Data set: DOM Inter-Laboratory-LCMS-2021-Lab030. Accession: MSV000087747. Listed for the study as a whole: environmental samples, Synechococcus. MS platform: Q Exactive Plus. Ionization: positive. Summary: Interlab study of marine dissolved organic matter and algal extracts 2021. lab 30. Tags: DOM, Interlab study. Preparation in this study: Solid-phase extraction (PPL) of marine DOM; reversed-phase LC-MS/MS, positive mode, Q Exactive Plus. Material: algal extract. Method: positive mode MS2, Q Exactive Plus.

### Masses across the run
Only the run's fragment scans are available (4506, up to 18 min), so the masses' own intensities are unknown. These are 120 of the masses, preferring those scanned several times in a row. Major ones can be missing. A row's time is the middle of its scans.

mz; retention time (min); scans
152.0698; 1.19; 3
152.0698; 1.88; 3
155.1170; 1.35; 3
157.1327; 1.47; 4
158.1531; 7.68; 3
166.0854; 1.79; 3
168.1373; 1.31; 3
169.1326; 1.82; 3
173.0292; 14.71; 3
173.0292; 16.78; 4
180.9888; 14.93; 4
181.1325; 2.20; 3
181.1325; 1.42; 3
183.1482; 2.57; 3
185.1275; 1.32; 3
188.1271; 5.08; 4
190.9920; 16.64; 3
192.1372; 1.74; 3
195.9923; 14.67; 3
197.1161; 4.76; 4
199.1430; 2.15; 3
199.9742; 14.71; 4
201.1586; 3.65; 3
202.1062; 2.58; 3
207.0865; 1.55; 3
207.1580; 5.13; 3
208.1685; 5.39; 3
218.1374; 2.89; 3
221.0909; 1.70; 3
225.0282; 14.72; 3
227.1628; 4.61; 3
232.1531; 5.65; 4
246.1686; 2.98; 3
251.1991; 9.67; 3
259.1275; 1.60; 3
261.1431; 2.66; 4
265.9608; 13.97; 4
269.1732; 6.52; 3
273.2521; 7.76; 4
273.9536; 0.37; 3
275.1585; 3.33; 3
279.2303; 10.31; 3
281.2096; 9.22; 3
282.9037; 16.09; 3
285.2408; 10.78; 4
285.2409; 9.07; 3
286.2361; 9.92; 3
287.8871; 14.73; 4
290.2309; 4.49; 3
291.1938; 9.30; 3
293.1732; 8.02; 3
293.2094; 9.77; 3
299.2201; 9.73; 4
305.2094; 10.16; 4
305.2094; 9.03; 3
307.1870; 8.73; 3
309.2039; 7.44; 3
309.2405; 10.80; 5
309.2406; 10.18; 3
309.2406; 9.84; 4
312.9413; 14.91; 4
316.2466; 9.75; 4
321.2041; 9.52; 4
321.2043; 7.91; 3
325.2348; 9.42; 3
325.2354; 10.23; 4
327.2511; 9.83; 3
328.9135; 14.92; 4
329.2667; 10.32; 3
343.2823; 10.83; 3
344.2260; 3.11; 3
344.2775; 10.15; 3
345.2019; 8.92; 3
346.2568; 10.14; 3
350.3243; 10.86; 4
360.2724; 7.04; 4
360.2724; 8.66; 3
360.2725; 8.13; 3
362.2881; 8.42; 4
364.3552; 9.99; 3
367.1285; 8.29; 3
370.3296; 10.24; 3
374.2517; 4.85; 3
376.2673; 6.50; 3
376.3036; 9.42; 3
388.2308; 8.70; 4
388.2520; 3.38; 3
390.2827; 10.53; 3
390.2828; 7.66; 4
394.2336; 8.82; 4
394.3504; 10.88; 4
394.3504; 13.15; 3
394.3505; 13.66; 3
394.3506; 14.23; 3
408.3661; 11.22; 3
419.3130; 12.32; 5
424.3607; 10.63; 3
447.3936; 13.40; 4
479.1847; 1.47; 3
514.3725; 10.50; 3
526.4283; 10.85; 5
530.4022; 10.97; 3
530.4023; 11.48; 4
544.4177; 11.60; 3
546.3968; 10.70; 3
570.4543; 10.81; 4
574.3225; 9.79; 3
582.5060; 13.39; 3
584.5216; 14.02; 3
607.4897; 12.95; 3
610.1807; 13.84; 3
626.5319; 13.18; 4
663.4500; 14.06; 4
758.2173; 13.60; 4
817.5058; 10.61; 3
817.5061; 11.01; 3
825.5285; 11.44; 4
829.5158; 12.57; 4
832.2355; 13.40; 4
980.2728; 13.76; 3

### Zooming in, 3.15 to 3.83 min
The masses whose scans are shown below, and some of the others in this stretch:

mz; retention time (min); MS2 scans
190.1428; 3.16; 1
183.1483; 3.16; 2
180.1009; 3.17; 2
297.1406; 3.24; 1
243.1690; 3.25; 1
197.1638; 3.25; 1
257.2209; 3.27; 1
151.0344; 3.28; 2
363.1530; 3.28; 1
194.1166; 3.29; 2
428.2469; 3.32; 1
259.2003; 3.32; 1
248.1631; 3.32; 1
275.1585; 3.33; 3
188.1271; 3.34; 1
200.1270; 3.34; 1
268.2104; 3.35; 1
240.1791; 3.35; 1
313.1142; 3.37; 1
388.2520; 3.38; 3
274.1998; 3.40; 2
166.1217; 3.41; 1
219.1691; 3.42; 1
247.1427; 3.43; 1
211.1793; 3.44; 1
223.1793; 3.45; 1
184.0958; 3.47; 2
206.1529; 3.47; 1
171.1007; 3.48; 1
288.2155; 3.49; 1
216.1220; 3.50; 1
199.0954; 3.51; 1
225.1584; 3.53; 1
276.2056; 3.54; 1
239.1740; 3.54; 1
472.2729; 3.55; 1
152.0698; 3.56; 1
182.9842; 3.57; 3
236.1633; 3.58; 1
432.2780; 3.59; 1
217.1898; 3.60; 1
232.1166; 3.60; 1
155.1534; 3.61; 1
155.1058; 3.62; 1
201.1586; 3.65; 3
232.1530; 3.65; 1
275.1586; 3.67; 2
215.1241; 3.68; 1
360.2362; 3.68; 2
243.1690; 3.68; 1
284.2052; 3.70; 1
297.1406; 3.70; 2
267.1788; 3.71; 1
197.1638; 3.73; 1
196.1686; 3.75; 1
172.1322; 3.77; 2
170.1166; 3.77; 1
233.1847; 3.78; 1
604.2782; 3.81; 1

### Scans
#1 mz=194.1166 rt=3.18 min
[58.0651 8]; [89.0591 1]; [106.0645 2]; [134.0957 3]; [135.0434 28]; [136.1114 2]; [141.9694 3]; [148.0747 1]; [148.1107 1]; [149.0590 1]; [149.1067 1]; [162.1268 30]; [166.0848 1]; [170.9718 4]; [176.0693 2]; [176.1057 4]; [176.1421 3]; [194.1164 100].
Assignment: Ion formula C11H16NO2+; adduct and structure open.
Peak formulas, by exact mass:
  58.0651: C3H8N+
  106.0645: C7H8N+ (loss of C4H8O2)
  134.0957: C9H12N+ (loss of C2H4O2)
  135.0434: C8H7O2+ (loss of C3H9N)
  136.1114: C9H14N+ (loss of C2H2O2)
  149.0590: C9H9O2+ (loss of C2H7N)
  176.1057: C11H14NO+ (loss of H2O)
  194.1164: precursor

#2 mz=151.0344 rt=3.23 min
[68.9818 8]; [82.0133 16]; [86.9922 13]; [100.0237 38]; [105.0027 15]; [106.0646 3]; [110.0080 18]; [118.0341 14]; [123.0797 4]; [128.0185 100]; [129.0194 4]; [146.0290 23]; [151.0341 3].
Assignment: Likely magnesium adduct ion: MgC5H7N2O2+.

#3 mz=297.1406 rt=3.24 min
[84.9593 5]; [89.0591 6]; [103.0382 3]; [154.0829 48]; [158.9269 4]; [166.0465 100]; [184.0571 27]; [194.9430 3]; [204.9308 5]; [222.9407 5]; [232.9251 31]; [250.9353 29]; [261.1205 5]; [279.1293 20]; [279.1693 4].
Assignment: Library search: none. No confident formula. Losses from the precursor: H2O to 279.1293. Small ions: 89.0591 C4H9O2+.

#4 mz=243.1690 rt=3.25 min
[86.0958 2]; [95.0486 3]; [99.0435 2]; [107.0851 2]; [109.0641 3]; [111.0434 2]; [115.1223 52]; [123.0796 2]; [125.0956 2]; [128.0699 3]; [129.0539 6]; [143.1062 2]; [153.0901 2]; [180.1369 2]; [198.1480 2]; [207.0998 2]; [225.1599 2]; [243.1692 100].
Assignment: Tentative composition C12H23N2O3+.
Peak formulas, by exact mass:
  86.0958: C5H12N+
  95.0486: C6H7O+
  109.0641: C7H9O+
  115.1223: C6H15N2+
  125.0956: C8H13O+
  128.0699: C6H10NO2+
  129.0539: C6H9O3+
  143.1062: C8H15O2+
  180.1369: C11H18NO+ (loss of CH5NO2)
  243.1692: precursor

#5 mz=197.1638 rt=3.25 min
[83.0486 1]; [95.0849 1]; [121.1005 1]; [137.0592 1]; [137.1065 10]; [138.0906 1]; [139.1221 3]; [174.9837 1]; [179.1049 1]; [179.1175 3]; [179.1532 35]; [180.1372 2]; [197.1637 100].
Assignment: Ion formula C11H21N2O+; adduct and structure open.
Peak formulas, by exact mass:
  137.1065: C8H13N2+ (loss of C3H8O)
  139.1221: C8H15N2+ (loss of C3H6O)
  179.1532: C11H19N2+ (loss of H2O)
  180.1372: C11H18NO+ (loss of NH3)
  197.1637: precursor

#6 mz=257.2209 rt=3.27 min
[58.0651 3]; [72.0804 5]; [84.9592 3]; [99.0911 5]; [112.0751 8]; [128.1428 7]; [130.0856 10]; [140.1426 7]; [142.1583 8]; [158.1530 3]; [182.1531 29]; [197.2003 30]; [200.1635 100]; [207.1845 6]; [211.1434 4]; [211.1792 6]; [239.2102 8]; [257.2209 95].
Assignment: Tentative composition C14H29N2O2+.
Peak formulas, by exact mass:
  72.0804: C4H10N+
  99.0911: C5H11N2+
  112.0751: C6H10NO+
  128.1428: C8H18N+
  130.0856: C6H12NO2+
  140.1426: C9H18N+
  142.1583: C9H20N+
  182.1531: C11H20NO+ (loss of C3H9NO)
  197.2003: C12H25N2+ (loss of C2H4O2)
  200.1635: C11H22NO2+ (loss of C3H7N)
  207.1845: C13H23N2+
  211.1792: C12H23N2O+ (loss of C2H6O)
  239.2102: C14H27N2O+ (loss of H2O)
  257.2209: precursor

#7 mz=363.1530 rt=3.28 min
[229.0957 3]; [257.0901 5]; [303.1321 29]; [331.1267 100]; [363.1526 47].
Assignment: Ion C18H23N2O6+, likely [M+H]+ of C18H22N2O6; structure open.
Peak formulas, by exact mass:
  257.0901: C14H13N2O3+
  303.1321: C16H19N2O4+ (loss of C2H4O2)
  331.1267: C17H19N2O5+ (loss of CH4O)
  363.1526: precursor

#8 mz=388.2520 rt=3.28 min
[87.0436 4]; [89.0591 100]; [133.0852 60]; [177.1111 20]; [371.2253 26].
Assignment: Best structure, with high confidence: Octaethylene glycol, OCCOCCOCCOCCOCCOCCOCCOCCO (C16H34O9, [M+NH4]+). Likely class: Organooxygen compounds.
Peak formulas, by exact mass:
  89.0591: C4H9O2+
  133.0852: C6H13O3+
  177.1111: C8H17O4+
  371.2253: C16H35O9+ (loss of NH3)
Chance of each structure for C16H34O9 [M+NH4]+:
  Octaethylene glycol, OCCOCCOCCOCCOCCOCCOCCOCCO (91%)
  other (9%)

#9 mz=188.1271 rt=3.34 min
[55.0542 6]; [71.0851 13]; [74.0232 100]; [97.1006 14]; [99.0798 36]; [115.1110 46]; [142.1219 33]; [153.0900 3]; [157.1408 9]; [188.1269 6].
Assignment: Tentatively 2-amino-4-oxononanoic acid, CCCCCC(=O)CC(N)C(=O)O (C9H17NO3, [M+H]+). Likely class: Carboxylic acids and derivatives.
Peak formulas, by exact mass:
  55.0542: C4H7+
  71.0851: C5H11+
  74.0232: C2H4NO2+
  97.1006: C7H13+ (loss of C2H5NO3)
  99.0798: C6H11O+ (loss of C3H7NO2)
  115.1110: C7H15O+ (loss of C2H3NO2)
  142.1219: C8H16NO+ (loss of CH2O2)
  188.1269: precursor
Chance of each structure for C9H17NO3 [M+H]+:
  2-amino-4-oxononanoic acid, CCCCCC(=O)CC(N)C(=O)O (70%)
  other (30%)

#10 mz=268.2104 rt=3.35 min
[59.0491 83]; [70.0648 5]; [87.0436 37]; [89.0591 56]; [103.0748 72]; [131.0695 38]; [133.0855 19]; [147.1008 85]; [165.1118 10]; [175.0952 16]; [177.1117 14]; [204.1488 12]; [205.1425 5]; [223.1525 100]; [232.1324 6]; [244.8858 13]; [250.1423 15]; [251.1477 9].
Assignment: Ion C12H30NO5+, likely [M+NH4]+ of C12H26O5; structure open. Likely class: Organooxygen compounds.
Peak formulas, by exact mass:
  59.0491: C3H7O+
  87.0436: C4H7O2+
  89.0591: C4H9O2+
  103.0748: C5H11O2+
  131.0695: C6H11O3+
  133.0855: C6H13O3+
  147.1008: C7H15O3+
  165.1118: C7H17O4+
  205.1425: C10H21O4+
  223.1525: C10H23O5+ (loss of C2H7N)

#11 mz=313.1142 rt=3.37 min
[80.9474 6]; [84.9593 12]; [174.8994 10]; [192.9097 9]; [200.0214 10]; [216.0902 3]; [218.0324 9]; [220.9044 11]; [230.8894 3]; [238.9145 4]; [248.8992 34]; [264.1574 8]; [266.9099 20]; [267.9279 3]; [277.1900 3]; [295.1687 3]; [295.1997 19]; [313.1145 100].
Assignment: Ion formula C12H22KN2O5+; adduct and structure open. This ion alone may not settle the call.

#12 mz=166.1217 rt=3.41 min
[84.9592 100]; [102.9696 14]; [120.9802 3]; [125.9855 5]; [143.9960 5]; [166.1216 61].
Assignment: Tentative composition C10H16NO+. The call may need more than this one scan. Much of the strong signal is not assigned to this ion.

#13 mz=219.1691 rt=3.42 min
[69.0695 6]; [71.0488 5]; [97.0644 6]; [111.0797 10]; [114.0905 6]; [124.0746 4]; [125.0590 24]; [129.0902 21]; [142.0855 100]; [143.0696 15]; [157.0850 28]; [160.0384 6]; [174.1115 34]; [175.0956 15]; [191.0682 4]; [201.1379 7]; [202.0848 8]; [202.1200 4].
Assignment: Tentative composition C10H23N2O3+.
Peak formulas, by exact mass:
  69.0695: C5H9+
  71.0488: C4H7O+
  97.0644: C6H9O+
  111.0797: C7H11O+
  114.0905: C6H12NO+
  129.0902: C7H13O2+ (loss of C3H10N2O)
  142.0855: C7H12NO2+
  174.1115: C8H16NO3+ (loss of C2H7N)

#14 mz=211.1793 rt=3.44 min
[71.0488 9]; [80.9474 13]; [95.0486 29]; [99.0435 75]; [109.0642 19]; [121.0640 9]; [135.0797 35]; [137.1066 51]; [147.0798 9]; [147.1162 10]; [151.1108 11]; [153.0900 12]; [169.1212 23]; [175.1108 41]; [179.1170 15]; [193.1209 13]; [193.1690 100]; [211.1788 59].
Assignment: Tentative composition C12H23N2O+. The call may need more than this one scan.

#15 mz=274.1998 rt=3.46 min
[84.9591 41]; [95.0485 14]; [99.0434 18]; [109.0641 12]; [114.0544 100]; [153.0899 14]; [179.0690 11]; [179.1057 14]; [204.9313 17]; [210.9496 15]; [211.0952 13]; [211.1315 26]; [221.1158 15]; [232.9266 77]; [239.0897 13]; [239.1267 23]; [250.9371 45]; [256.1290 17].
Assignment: Tentative composition C14H28NO4+.

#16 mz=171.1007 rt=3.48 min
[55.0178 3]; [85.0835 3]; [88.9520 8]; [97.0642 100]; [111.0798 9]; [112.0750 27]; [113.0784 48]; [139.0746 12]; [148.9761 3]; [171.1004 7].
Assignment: Ion C9H15O3+, likely [M+H]+ of C9H14O3; structure open.
Peak formulas, by exact mass:
  97.0642: C6H9O+ (loss of C3H6O2)
  111.0798: C7H11O+ (loss of C2H4O2)
  139.0746: C8H11O2+ (loss of CH4O)
  171.1004: precursor

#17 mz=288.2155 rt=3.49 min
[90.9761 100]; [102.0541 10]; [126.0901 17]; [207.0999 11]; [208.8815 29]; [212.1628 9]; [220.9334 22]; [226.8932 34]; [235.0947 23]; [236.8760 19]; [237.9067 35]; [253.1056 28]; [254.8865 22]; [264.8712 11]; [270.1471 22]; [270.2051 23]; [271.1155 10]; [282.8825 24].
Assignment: Tentative composition C15H30NO4+.

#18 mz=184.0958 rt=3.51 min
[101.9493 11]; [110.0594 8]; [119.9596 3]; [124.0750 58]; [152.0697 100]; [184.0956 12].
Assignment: Ion C9H14NO3+, likely [M+H]+ of C9H13NO3; structure open.
Peak formulas, by exact mass:
  110.0594: C6H8NO+ (loss of C3H6O2)
  124.0750: C7H10NO+ (loss of C2H4O2)
  152.0697: C8H10NO2+ (loss of CH4O)
  184.0956: precursor

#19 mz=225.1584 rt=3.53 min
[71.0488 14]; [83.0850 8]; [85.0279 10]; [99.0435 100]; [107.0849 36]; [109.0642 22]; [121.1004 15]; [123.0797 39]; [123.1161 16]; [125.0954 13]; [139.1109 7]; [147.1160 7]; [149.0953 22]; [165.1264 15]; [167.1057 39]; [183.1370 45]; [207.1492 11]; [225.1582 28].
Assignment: Ion C12H21N2O2+, likely [M+H]+ of C12H20N2O2; structure open.
Peak formulas, by exact mass:
  71.0488: C4H7O+
  83.0850: C6H11+
  85.0279: C4H5O2+
  99.0435: C5H7O2+
  107.0849: C8H11+
  109.0642: C7H9O+
  121.1004: C9H13+
  123.0797: C8H11O+
  123.1161: C9H15+
  125.0954: C8H13O+
  139.1109: C9H15O+ (loss of C3H6N2O)
  147.1160: C11H15+ (loss of CH6N2O2)
  149.0953: C10H13O+ (loss of C2H8N2O)
  165.1264: C11H17O+ (loss of CH4N2O)
  167.1057: C10H15O2+ (loss of C2H6N2)
  183.1370: C11H19O2+ (loss of CH2N2)
  225.1582: precursor

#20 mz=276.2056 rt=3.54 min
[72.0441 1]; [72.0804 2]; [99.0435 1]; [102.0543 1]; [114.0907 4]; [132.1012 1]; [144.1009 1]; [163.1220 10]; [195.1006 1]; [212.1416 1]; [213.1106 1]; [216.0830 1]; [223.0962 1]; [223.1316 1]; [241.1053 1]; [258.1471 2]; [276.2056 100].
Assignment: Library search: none. Tentative formulas, best first: C16H26N3O+ 0.49. Small ions: 163.1220 C10H15N2+, 114.0907 C6H12NO+, 72.0804 C4H10N+, 72.0441 C3H6NO+.

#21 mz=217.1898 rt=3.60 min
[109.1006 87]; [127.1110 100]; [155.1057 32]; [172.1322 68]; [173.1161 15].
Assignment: Tentative composition C11H25N2O2+.
Peak formulas, by exact mass:
  109.1006: C8H13+
  127.1110: C8H15O+ (loss of C3H10N2O)
  172.1322: C9H18NO2+ (loss of C2H7N)

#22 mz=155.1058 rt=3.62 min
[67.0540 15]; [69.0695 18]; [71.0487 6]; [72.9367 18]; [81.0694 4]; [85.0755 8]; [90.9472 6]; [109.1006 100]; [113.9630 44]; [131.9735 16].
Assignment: Ion C9H15O2+, likely [M+H]+ of C9H14O2; structure open.
Peak formulas, by exact mass:
  67.0540: C5H7+ (loss of C4H8O2)
  69.0695: C5H9+ (loss of C4H6O2)
  71.0487: C4H7O+ (loss of C5H8O)
  109.1006: C8H13+ (loss of CH2O2)

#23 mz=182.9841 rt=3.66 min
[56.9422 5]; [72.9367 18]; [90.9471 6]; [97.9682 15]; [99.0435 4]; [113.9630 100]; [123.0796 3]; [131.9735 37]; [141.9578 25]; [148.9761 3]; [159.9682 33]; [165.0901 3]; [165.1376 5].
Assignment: Reads as inorganic or metal-containing ion.

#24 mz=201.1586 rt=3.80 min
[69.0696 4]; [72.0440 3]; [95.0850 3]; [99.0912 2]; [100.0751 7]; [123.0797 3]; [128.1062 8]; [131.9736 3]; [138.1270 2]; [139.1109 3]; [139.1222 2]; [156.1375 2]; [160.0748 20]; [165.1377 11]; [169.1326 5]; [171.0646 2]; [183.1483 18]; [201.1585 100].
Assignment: Tentative composition C10H21N2O2+.
Peak formulas, by exact mass:
  69.0696: C5H9+
  72.0440: C3H6NO+
  95.0850: C7H11+
  99.0912: C5H11N2+
  100.0751: C5H10NO+
  123.0797: C8H11O+
  128.1062: C7H14NO+ (loss of C3H7NO)
  138.1270: C9H16N+ (loss of CH5NO2)
  139.1109: C9H15O+ (loss of CH6N2O)
  139.1222: C8H15N2+ (loss of C2H6O2)
  156.1375: C9H18NO+ (loss of CH3NO)
  165.1377: C10H17N2+ (loss of 2 H2O)
  169.1326: C9H17N2O+ (loss of CH4O)
  183.1483: C10H19N2O+ (loss of H2O)
  201.1585: precursor

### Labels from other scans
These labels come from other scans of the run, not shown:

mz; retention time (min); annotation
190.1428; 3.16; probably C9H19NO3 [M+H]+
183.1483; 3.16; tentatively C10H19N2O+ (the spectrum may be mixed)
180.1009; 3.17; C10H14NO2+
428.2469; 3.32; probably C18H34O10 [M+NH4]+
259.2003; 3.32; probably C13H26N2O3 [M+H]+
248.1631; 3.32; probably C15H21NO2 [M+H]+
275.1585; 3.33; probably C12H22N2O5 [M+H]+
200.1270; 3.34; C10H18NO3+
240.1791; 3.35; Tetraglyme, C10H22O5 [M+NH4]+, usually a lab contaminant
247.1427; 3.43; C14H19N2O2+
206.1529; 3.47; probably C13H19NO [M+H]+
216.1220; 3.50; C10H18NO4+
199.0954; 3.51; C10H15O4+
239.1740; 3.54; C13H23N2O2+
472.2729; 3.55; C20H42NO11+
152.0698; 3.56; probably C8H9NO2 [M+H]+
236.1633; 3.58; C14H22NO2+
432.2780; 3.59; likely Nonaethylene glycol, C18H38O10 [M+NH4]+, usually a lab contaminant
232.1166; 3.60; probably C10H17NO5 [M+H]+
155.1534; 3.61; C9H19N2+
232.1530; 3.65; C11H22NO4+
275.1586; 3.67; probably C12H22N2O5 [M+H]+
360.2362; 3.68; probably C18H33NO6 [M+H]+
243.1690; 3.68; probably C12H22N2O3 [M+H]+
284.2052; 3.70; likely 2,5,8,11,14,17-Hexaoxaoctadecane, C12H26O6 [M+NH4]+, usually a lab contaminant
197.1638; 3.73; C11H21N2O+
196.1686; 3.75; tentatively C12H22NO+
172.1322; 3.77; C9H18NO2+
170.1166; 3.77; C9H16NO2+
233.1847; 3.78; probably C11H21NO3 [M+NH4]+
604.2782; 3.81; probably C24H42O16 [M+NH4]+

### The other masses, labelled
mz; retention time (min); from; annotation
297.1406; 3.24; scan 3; unknown
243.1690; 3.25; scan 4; tentatively C12H23N2O3+
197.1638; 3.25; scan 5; C11H21N2O+
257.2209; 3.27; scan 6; tentatively C14H29N2O2+
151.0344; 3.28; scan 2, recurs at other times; probably a magnesium adduct ion (perhaps background, or a peak's tail)
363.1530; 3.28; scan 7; probably C18H22N2O6 [M+H]+
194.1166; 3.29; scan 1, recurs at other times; C11H16NO2+ (perhaps background, or a peak's tail)
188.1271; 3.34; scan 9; tentatively 2-amino-4-oxononanoic acid, C9H17NO3 [M+H]+
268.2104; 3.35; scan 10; probably C12H26O5 [M+NH4]+
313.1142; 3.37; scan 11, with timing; probably [M+K]+ of the molecule that gives 275.1585 (C12H22N2O5)
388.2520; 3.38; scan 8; Octaethylene glycol, C16H34O9 [M+NH4]+, usually a lab contaminant
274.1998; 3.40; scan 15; tentatively C14H28NO4+
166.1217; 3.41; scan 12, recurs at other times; tentatively C10H16NO+ (the spectrum may be mixed) (perhaps background, or a peak's tail)
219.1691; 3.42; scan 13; tentatively C10H23N2O3+
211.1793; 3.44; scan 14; tentatively C12H23N2O+
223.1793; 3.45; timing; probably [M+NH4]+ of the molecule that gives 206.1529 (C13H19NO)
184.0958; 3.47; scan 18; probably C9H13NO3 [M+H]+
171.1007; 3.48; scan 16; probably C9H14O3 [M+H]+
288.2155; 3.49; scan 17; tentatively C15H30NO4+
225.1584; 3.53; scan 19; probably C12H20N2O2 [M+H]+
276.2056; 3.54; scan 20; unknown
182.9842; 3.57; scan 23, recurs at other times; probably an inorganic or metal-containing ion (perhaps background, or a peak's tail)
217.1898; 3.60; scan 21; tentatively C11H25N2O2+
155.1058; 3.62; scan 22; probably C9H14O2 [M+H]+
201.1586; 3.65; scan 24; tentatively C10H21N2O2+
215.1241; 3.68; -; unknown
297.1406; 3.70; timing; probably [M+Na]+ of the molecule that gives 275.1586 (C12H22N2O5)
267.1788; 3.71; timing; probably [M+H]+ of the molecule that gives 284.2052 (likely 2,5,8,11,14,17-Hexaoxaoctadecane), usually a lab contaminant

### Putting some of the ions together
- At 3.33 min, 2 masses probably come from one molecule, C12H22N2O5: 275.1585 [M+H]+ and 313.1142 [M+K]+.
- At 3.47 min, 2 masses probably come from one molecule, C13H19NO: 206.1529 [M+H]+ and 223.1793 [M+NH4]+.
- At 3.67 min, 2 masses probably come from one molecule, C12H22N2O5: 275.1586 [M+H]+ and 297.1406 [M+Na]+.
- At 3.70 min, 2 masses probably come from one molecule, likely 2,5,8,11,14,17-Hexaoxaoctadecane (C12H26O6), usually a lab contaminant: 284.2052 [M+NH4]+ and 267.1788 [M+H]+.